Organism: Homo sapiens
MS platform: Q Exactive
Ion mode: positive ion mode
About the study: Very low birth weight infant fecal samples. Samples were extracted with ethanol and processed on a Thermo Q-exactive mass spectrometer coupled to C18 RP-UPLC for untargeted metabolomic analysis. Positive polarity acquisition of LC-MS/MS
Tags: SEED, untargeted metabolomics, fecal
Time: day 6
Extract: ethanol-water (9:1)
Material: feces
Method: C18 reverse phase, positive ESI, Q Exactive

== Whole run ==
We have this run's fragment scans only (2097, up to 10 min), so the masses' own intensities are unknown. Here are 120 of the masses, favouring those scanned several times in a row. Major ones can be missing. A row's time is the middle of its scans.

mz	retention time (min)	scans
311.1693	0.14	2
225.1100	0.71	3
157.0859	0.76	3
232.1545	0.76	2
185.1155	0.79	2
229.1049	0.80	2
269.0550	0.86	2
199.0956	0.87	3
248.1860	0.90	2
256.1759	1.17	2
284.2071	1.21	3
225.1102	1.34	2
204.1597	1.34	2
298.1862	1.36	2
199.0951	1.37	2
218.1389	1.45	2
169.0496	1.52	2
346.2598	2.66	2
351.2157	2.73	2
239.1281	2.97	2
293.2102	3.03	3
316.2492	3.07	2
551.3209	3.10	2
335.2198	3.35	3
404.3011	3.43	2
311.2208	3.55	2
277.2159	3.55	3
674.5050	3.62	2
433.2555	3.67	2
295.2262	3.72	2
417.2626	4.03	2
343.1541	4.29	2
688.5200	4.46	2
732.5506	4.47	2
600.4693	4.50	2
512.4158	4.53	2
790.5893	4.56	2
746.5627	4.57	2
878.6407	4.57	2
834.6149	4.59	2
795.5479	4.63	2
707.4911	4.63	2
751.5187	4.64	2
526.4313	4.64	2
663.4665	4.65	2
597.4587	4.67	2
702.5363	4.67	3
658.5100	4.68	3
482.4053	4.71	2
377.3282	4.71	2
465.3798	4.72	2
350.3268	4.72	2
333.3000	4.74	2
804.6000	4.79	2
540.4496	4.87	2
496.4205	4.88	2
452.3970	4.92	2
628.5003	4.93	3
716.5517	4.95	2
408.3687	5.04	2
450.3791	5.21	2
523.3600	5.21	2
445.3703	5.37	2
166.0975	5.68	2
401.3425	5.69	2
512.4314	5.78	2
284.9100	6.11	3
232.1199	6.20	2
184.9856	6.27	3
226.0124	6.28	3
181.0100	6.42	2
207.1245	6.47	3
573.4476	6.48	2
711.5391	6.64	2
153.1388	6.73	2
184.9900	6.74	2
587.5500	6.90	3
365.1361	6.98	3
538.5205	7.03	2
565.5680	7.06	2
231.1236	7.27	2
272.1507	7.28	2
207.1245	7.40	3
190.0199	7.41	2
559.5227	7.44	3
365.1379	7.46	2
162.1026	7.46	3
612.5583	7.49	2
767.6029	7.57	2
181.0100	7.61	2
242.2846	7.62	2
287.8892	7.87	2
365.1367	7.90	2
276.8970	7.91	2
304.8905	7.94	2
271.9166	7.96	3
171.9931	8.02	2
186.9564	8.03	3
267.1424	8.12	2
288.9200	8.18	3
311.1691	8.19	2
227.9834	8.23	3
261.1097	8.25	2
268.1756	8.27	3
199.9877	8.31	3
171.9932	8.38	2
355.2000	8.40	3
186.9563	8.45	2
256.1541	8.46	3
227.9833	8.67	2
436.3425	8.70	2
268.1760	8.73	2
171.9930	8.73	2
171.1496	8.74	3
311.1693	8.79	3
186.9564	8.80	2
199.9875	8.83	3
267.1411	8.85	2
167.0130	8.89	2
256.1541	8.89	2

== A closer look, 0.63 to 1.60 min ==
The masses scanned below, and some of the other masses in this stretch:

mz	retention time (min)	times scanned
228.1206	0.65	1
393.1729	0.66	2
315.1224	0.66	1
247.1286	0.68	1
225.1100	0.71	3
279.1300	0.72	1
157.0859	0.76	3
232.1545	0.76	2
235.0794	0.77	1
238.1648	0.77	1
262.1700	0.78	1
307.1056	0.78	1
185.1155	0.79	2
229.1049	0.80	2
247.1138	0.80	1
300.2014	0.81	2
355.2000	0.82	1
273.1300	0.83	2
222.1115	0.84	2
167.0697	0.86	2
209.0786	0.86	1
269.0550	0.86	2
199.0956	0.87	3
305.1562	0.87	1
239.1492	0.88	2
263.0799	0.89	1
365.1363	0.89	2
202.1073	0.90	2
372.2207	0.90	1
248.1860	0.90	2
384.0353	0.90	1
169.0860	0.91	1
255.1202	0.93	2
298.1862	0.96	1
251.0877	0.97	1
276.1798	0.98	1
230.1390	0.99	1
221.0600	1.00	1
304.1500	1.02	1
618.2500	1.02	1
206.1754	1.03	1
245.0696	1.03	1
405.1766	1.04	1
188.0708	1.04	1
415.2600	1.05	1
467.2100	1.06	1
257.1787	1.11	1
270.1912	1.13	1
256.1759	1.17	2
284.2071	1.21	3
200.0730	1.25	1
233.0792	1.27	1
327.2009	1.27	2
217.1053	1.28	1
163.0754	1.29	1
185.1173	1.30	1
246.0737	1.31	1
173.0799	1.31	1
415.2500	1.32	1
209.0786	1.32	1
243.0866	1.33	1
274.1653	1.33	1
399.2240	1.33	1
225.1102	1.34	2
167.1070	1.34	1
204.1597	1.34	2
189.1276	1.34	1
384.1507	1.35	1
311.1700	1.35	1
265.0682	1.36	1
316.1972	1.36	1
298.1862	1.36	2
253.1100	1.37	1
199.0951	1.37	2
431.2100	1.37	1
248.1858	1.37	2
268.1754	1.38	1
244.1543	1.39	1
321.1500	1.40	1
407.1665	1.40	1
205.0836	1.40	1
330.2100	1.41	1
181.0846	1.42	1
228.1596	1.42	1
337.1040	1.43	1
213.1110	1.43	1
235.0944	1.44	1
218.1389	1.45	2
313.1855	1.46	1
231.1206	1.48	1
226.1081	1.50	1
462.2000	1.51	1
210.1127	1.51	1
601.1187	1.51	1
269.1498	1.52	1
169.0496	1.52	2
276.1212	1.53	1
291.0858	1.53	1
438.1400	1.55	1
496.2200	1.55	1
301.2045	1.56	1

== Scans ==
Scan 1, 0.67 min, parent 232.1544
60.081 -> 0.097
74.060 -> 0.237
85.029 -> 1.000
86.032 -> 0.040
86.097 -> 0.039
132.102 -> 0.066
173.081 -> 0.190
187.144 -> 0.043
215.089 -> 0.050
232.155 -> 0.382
CAR 4:0, C11H21NO4, [M+H]+; acylcarnitine by its class-specific fragments. The spectrum gives chain length, not branching or attachment site.

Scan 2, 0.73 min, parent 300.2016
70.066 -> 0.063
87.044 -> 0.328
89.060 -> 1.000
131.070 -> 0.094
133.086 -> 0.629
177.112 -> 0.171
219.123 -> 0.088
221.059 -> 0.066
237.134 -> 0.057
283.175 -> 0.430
Hexaethylene glycol, OCCOCCOCCOCCOCCOCCO; C12H26O7, [M+NH4]+. No standard was run. Confidence 0.91.
Candidates for C12H26O7 [M+NH4]+, with the chance of each:
- Hexaethylene glycol, OCCOCCOCCOCCOCCOCCO: 0.91
- not listed: 0.09

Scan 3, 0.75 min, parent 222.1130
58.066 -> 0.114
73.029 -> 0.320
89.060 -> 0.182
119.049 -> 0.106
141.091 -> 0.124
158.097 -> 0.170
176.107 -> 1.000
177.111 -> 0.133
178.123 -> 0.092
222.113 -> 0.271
Ion C12H16NO3+, likely [M+H]+ of C12H15NO3; structure open. Confidence 0.91.

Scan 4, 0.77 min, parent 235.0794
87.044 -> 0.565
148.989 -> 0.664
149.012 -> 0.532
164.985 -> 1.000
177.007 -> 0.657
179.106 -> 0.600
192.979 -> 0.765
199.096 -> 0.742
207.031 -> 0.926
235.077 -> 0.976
Ion formula probably C8H12N4NaO3+. Another ion of the same compound would help confirm this.

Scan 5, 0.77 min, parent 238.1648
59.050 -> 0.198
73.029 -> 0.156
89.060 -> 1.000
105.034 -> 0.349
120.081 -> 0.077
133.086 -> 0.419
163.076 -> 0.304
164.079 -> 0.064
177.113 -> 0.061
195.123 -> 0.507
The ion is C10H24NO5+. Confidence 1.00.
Candidates, with the chance of each:
- 15-Crown-5, C1COCCOCCOCCOCCO1 as [M+NH4]+: 0.24
- 2-[2-[2-[2-(2-aminoethoxy)ethoxy]ethoxy]ethoxy]ethanol, NCCOCCOCCOCCOCCO as [M+H]+: 0.15
- 2-[2-[2-(2-ethenoxyethoxy)ethoxy]ethoxy]ethanol, C=COCCOCCOCCOCCO as [M+NH4]+: 0.13
- 2-methyl-1,3,6,9,12-pentaoxacyclotetradecane, CC1OCCOCCOCCOCCO1 as [M+NH4]+: 0.06
- not listed: 0.42

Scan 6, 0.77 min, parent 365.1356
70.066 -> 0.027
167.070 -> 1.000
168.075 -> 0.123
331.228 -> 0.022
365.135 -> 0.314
The ion is C20H22NaO5+. Another ion of the same compound would help confirm this. Confidence 0.95.

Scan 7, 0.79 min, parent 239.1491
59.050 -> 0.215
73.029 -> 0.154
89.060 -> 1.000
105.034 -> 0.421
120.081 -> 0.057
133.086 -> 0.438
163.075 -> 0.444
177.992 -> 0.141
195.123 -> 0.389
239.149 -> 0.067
The ion is C10H23O6+. Possibly formed in the source. Confidence 0.97.

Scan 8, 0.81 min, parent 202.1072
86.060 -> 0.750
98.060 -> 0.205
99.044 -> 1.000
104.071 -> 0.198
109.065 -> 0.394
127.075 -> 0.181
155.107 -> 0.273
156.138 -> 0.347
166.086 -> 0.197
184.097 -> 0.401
The ion is C9H16NO4+. Confidence 1.00.

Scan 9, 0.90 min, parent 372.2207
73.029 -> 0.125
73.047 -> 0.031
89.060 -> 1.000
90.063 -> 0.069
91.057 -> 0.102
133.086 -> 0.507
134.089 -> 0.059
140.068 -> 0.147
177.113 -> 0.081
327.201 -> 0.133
Ion C15H34NO9+, likely [M+NH4]+ of C15H30O9; structure open. Confidence 0.95. Likely class: Carboxylic acids and derivatives.
Candidates for C15H30O9 [M+NH4]+, with the chance of each:
- O=COCCOCCOCCOCCOCCOCCOCCO (in silico): 0.22
- O=C(O)CCOCCOCCOCCOCCOCCOCCO: 0.05
- not listed: 0.73

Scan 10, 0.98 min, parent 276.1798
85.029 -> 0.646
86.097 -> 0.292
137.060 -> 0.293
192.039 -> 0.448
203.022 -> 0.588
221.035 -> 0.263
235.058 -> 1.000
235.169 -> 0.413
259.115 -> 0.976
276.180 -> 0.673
Level 3: CAR 6:0;O | C13H25NO5 | [M+H]+.

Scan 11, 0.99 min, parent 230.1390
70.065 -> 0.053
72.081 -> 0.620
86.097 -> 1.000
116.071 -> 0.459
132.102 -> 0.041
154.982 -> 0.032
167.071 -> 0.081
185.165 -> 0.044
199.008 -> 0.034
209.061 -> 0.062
Ion C11H20NO4+, likely [M+H]+ of C11H19NO4; structure open. Confidence 0.92. Likely class: Carboxylic acids and derivatives.

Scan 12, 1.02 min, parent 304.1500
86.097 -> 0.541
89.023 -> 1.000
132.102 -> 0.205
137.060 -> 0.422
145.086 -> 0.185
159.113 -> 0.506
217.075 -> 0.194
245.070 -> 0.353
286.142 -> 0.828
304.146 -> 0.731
Ion formula probably C12H22N3O6+. Confidence 0.55.

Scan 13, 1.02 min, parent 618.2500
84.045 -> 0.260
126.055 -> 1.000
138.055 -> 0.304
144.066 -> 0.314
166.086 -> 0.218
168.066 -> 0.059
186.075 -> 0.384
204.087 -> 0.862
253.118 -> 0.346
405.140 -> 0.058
Ion C26H40N3O14+, likely [M+H]+ of C26H39N3O14; structure open. Confidence 0.99.

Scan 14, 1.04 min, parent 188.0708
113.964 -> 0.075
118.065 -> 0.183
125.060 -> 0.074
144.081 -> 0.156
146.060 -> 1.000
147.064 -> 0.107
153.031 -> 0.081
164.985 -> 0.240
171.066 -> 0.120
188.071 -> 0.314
The ion is C11H10NO2+. Confidence 1.00.

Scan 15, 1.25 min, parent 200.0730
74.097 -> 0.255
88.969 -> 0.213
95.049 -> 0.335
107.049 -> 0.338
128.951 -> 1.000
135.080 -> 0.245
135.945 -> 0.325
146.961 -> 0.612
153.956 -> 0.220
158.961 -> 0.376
Small ions: 74.097 C4H12N+.

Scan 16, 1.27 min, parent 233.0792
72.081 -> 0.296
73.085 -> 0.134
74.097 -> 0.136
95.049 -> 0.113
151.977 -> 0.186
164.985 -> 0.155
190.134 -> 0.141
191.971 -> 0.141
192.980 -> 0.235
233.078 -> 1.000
Ion formula probably C11H14NaO4+. This scan alone may not settle the call. Some main peaks are unassigned, so the spectrum may be mixed.

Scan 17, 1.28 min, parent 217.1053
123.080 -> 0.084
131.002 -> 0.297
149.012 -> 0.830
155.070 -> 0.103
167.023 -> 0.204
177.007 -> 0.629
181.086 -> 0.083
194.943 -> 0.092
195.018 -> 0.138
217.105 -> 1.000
Ion formula probably C9H14N4NaO+. This scan alone may not settle the call. Some main peaks are unassigned, so the spectrum may be mixed.

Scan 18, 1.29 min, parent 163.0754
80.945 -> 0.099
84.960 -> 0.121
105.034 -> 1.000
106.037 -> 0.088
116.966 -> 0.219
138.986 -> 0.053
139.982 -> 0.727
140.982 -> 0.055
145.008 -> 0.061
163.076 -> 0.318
The ion is C10H11O2+. Possibly formed in the source.

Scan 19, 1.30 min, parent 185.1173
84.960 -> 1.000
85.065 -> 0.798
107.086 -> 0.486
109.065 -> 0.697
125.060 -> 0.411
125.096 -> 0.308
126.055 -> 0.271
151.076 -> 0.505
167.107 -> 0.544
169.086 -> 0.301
Mass differences fit H2O to 167.107, C2H4O2 to 125.096. Ion C10H17O3+, likely [M+H]+ of C10H16O3; structure open. Confidence 0.82.

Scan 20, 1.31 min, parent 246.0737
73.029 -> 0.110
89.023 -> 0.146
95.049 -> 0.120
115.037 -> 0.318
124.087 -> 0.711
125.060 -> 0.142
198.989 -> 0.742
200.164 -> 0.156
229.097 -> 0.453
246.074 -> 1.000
Ion formula probably C11H13NNaO4+. This scan alone may not settle the call.

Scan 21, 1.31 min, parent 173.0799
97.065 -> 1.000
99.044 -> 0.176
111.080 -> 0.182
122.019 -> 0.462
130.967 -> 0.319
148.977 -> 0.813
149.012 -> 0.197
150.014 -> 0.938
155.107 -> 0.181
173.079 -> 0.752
Unassigned.

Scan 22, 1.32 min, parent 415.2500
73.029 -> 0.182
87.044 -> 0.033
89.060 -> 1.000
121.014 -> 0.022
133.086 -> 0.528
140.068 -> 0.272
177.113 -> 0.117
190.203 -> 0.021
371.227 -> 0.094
Small ions: 89.060 C4H9O2+, 73.029 C3H5O2+. Commonly read as 89.060 (polyethylene glycol unit), though other structures fit.

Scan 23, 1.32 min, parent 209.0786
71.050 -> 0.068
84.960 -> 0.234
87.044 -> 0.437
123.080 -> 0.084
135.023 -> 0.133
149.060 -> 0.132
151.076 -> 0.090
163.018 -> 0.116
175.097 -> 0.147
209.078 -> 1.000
Ion formula probably C9H14NaO4+.

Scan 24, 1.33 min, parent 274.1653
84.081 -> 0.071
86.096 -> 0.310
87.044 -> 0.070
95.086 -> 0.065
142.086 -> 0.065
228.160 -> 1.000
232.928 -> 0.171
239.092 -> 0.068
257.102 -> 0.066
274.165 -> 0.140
Mass differences fit CH2O2 to 228.160. Ion C13H24NO5+, likely [M+H]+ of C13H23NO5; structure open. Confidence 0.81.

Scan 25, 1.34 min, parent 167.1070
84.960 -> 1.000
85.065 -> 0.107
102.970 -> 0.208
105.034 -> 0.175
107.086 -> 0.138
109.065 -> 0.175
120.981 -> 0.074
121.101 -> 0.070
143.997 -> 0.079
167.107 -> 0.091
Comes out with scan 19, and the two masses fit one molecule, C10H16O3, as [M+H]+ there and [M+H-H2O]+ here. So this ion is probably C10H15O2+.

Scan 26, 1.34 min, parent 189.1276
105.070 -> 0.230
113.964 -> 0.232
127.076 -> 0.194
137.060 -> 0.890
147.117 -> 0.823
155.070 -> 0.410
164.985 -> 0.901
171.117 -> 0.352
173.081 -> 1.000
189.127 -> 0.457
Mass differences fit H2O to 171.117, C2H2O to 147.117. Ion formula probably C13H17O+. Some main peaks are unassigned, so the spectrum may be mixed.

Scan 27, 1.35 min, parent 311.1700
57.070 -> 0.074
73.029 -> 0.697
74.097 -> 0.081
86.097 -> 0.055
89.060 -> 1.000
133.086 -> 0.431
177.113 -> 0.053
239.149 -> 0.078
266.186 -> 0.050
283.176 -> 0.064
[M+H]+ of C13H26O8; a weak lead is O=COCCOCCOCCOCCOCCOCCO or something close to it. Confidence 0.52.
Candidates for C13H26O8 [M+H]+, with the chance of each:
- O=COCCOCCOCCOCCOCCOCCO: 0.41
- O=C(O)CCOCCOCCOCCOCCOCCO: 0.03
- not listed: 0.56

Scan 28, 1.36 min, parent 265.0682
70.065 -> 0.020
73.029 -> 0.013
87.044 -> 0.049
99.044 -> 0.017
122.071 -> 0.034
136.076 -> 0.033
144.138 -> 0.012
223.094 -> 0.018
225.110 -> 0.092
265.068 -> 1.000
Small ions: 87.044 C4H7O2+, 73.029 C3H5O2+, 70.065 C4H8N+. Commonly read as 70.065 (proline immonium), though other structures fit.

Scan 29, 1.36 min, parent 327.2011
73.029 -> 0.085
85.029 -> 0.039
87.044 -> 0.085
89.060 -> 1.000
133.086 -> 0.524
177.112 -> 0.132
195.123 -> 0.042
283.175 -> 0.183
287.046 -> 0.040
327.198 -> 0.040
Tentatively heptaethylene glycol, OCCOCCOCCOCCOCCOCCOCCO (C14H30O8, [M+H]+). Confidence 0.58.
Candidates for C14H30O8 [M+H]+, with the chance of each:
- heptaethylene glycol, OCCOCCOCCOCCOCCOCCOCCO: 0.58
- not listed: 0.42

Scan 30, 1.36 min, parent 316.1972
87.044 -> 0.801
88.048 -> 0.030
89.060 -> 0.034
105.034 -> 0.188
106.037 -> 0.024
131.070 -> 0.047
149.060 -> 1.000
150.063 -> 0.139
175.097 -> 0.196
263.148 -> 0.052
Small ions: 87.044 C4H7O2+.

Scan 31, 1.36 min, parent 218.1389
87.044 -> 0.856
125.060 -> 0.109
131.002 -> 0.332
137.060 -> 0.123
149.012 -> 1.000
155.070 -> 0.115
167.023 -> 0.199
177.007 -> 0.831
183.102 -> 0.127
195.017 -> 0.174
Mass differences fit H2O + NH3 to 183.102. Ion C10H20NO4+, likely [M+NH4]+ of C10H16O4; structure open. Some main peaks are unassigned, so the spectrum may be mixed.

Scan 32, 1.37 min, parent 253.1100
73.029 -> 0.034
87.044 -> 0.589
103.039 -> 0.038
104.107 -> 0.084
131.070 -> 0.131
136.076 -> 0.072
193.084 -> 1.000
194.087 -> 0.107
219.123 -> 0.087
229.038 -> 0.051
Small ions: 87.044 C4H7O2+.

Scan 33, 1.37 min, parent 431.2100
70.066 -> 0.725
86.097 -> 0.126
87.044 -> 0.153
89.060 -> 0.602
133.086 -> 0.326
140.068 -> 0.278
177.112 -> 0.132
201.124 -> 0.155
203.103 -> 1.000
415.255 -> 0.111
Ion C18H31N4O8+, likely [M+H]+ of C18H30N4O8; structure open. Confidence 0.92.
Candidates for C18H30N4O8 [M+H]+, with the chance of each:
- CCC(C)C(NC(=O)C(N)CC(=O)O)C(=O)N1CCCC1C(=O)NC(CO)C(=O)O (in silico): 0.11
- CC(C)CC(NC(=O)C(N)CC(=O)O)C(=O)N1CCCC1C(=O)NC(CO)C(=O)O (in silico): 0.06
- not listed: 0.83

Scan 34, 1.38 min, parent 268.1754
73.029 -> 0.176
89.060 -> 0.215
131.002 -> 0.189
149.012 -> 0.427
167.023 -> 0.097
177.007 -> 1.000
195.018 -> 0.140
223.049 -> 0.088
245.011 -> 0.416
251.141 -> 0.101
Ion formula probably C11H26NO6+. This scan alone may not settle the call. Some main peaks are unassigned, so the spectrum may be mixed.

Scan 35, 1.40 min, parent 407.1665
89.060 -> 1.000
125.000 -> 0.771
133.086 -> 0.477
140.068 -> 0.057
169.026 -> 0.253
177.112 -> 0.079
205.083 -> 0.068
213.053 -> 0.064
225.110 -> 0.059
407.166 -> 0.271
Ion C14H32O11P+, likely [M+H]+ of C14H31O11P; structure open. Confidence 0.98.
Candidates for C14H31O11P [M+H]+, with the chance of each:
- O=P(O)(O)OCCOCCOCCOCCOCCOCCOCCO (in silico): 0.20
- not listed: 0.80

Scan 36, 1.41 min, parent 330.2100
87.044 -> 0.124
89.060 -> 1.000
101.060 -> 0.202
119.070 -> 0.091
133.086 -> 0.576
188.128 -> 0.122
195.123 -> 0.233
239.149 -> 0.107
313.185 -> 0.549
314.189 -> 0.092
Ion C13H32NO8+, likely [M+NH4]+ of C13H28O8; structure open. Confidence 0.94. Likely class: Glycerolipids.
Candidates for C13H28O8 [M+NH4]+, with the chance of each:
- OCCOCCOCCOCC(O)COCCOCCO (in silico): 0.07
- OCCOCCOCCOCCOCC(O)COCCO (in silico): 0.04
- pentaerythritol ethoxylate (3/4 EO/OH), OCCOCC(COCCO)(COCCO)COCCO: 0.03
- not listed: 0.86

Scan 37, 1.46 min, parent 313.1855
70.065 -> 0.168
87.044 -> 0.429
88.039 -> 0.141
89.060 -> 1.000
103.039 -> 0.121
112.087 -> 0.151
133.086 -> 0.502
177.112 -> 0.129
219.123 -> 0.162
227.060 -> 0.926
Appears at about the same time as scan 36, and the two masses fit one molecule, C13H28O8, as [M+NH4]+ there and [M+H]+ here. Without that clue: Small ions: 103.039 C4H7O3+, 89.060 C4H9O2+, 88.039 C3H6NO2+, 87.044 C4H7O2+, 70.065 C4H8N+. Commonly read as 89.060 (polyethylene glycol unit), 70.065 (proline immonium), though other structures fit.

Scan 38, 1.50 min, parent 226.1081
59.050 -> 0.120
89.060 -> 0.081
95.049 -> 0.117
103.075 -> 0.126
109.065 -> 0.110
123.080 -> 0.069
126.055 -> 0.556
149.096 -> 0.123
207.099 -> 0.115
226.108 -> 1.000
Ion C11H16NO4+, likely [M+H]+ of C11H15NO4; structure open. This scan alone may not settle the call. Confidence 0.75.

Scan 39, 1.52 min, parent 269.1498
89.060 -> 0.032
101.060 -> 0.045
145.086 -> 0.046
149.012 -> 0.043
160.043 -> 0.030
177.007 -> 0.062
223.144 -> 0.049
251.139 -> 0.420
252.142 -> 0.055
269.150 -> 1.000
Mass differences fit H2O to 251.139, CH2O2 to 223.144. Ion formula probably C13H21N2O4+. Confidence 0.78.
Candidates for C13H20N2O4 [M+H]+, with the chance of each:
- CC12CNCC(C)(CN(C(=O)CCC(=O)O)C1)C2=O: 0.12
- not listed: 0.88

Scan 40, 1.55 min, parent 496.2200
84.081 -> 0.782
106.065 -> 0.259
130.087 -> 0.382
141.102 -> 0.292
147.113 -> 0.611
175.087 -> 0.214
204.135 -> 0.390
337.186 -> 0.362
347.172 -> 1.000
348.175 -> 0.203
Ion C22H34N5O6S+, likely [M+H]+ of C22H33N5O6S; structure open. Confidence 0.99.
Candidates for C22H33N5O6S [M+H]+, with the chance of each:
- CC1(C)SC(C(NC(=O)C(N)c2ccccc2)C(=O)NCCCCC(N)C(=O)O)NC1C(=O)O (in silico): 0.22
- not listed: 0.78

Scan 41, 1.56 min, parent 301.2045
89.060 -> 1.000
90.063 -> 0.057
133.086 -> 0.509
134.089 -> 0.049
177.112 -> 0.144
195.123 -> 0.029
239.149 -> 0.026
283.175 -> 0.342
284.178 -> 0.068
Tentatively Hexaethylene glycol, OCCOCCOCCOCCOCCOCCO (C12H26O7, [M+NH4]+). What was isolated is the M+1 isotope of that ion. Confidence 0.68.

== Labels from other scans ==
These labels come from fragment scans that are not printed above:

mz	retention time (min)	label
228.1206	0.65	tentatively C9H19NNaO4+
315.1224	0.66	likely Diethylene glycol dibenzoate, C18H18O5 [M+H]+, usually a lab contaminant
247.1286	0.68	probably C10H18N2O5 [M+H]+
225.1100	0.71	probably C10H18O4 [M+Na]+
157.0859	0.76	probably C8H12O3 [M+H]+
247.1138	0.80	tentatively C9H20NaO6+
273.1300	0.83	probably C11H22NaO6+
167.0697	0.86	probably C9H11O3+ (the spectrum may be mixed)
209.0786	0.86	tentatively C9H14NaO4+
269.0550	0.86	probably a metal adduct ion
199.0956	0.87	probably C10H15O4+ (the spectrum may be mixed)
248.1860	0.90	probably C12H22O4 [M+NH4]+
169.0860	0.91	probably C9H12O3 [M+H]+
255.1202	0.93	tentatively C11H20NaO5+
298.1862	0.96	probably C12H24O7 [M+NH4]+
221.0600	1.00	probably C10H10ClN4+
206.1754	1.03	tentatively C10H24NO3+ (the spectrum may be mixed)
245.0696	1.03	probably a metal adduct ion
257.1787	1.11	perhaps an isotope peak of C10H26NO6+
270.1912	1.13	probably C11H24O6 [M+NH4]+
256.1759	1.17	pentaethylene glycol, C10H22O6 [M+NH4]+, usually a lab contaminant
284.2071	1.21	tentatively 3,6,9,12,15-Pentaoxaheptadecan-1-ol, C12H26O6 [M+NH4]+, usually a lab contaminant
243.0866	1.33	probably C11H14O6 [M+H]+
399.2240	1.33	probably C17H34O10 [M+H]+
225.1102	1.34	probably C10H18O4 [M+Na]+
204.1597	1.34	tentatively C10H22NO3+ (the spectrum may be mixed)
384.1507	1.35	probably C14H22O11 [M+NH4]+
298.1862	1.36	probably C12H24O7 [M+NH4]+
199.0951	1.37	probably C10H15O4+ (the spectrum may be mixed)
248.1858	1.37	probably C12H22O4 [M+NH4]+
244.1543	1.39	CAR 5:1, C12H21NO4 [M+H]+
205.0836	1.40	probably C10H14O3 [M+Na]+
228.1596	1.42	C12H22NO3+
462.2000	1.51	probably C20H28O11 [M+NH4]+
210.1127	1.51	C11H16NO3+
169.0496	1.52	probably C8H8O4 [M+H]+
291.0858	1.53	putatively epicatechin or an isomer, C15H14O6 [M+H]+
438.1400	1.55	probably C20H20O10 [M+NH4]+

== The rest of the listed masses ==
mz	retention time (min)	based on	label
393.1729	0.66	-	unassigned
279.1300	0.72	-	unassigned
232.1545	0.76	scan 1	CAR 4:0, C11H21NO4 [M+H]+
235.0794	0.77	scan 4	tentatively C8H12N4NaO3+
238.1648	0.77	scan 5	C10H24NO5+
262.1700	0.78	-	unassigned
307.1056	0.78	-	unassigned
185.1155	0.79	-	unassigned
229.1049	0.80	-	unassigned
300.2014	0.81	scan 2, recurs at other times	Hexaethylene glycol, C12H26O7 [M+NH4]+, usually a lab contaminant (perhaps background, or a peak's tail)
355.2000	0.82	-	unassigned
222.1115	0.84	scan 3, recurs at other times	probably C12H15NO3 [M+H]+ (perhaps background, or a peak's tail)
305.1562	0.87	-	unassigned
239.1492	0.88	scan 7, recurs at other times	C10H23O6+ (perhaps background, or a peak's tail)
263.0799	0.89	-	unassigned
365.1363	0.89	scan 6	probably C20H22NaO5+
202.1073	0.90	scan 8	C9H16NO4+
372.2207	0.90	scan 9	probably C15H30O9 [M+NH4]+
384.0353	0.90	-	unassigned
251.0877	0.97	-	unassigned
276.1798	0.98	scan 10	CAR 6:0;O, C13H25NO5 [M+H]+
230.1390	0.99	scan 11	probably C11H19NO4 [M+H]+
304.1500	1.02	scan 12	tentatively C12H22N3O6+
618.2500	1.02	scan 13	probably C26H39N3O14 [M+H]+
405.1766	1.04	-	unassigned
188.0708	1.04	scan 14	C11H10NO2+
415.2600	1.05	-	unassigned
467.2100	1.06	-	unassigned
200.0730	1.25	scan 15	unassigned
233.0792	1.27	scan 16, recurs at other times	tentatively C11H14NaO4+ (the spectrum may be mixed) (perhaps background, or a peak's tail)
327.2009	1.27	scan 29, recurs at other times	tentatively heptaethylene glycol, C14H30O8 [M+H]+, usually a lab contaminant (perhaps background, or a peak's tail)
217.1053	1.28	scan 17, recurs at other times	tentatively C9H14N4NaO+ (the spectrum may be mixed) (perhaps background, or a peak's tail)
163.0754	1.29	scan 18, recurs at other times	probably C10H11O2+ (perhaps background, or a peak's tail)
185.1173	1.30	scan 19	probably C10H16O3 [M+H]+
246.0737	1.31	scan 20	tentatively C11H13NNaO4+
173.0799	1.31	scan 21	unassigned
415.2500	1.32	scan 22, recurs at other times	unassigned (perhaps background, or a peak's tail)
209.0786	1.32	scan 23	tentatively C9H14NaO4+
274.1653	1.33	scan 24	probably C13H23NO5 [M+H]+
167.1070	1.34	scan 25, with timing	probably [M+H-H2O]+ of the molecule that gives 185.1173 (C10H16O3)
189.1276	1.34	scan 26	tentatively C13H17O+ (the spectrum may be mixed)
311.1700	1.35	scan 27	tentatively O=COCCOCCOCCOCCOCCOCCO or an isomer, C13H26O8 [M+H]+, usually a lab contaminant
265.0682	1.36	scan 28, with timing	probably [M+Na]+ of the molecule that gives 243.0866 (C11H14O6)
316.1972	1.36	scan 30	unassigned
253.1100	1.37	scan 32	unassigned
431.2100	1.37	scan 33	probably C18H30N4O8 [M+H]+
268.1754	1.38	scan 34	tentatively C11H26NO6+ (the spectrum may be mixed)
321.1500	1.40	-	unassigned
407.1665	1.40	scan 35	probably C14H31O11P [M+H]+
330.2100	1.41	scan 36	probably C13H28O8 [M+NH4]+
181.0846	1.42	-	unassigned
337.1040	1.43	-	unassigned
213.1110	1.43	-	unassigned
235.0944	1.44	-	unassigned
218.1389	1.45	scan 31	probably C10H16O4 [M+NH4]+ (the spectrum may be mixed)
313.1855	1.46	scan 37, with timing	probably [M+H]+ of the molecule that gives 330.2100 (C13H28O8)
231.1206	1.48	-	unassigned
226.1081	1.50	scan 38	probably C11H15NO4 [M+H]+
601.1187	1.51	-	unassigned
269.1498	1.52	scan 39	tentatively C13H21N2O4+
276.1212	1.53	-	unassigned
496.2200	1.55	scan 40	probably C22H33N5O6S [M+H]+
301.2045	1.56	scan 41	perhaps an isotope peak of C12H30NO7+

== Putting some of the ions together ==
- At 1.30 min, 2 masses probably come from one molecule, C10H16O3: 185.1173 [M+H]+ and 167.1070 [M+H-H2O]+.
- At 1.33 min, 2 masses probably come from one molecule, C11H14O6: 243.0866 [M+H]+ and 265.0682 [M+Na]+.
- At 1.41 min, 2 masses probably come from one molecule, C13H28O8: 330.2100 [M+NH4]+ and 313.1855 [M+H]+.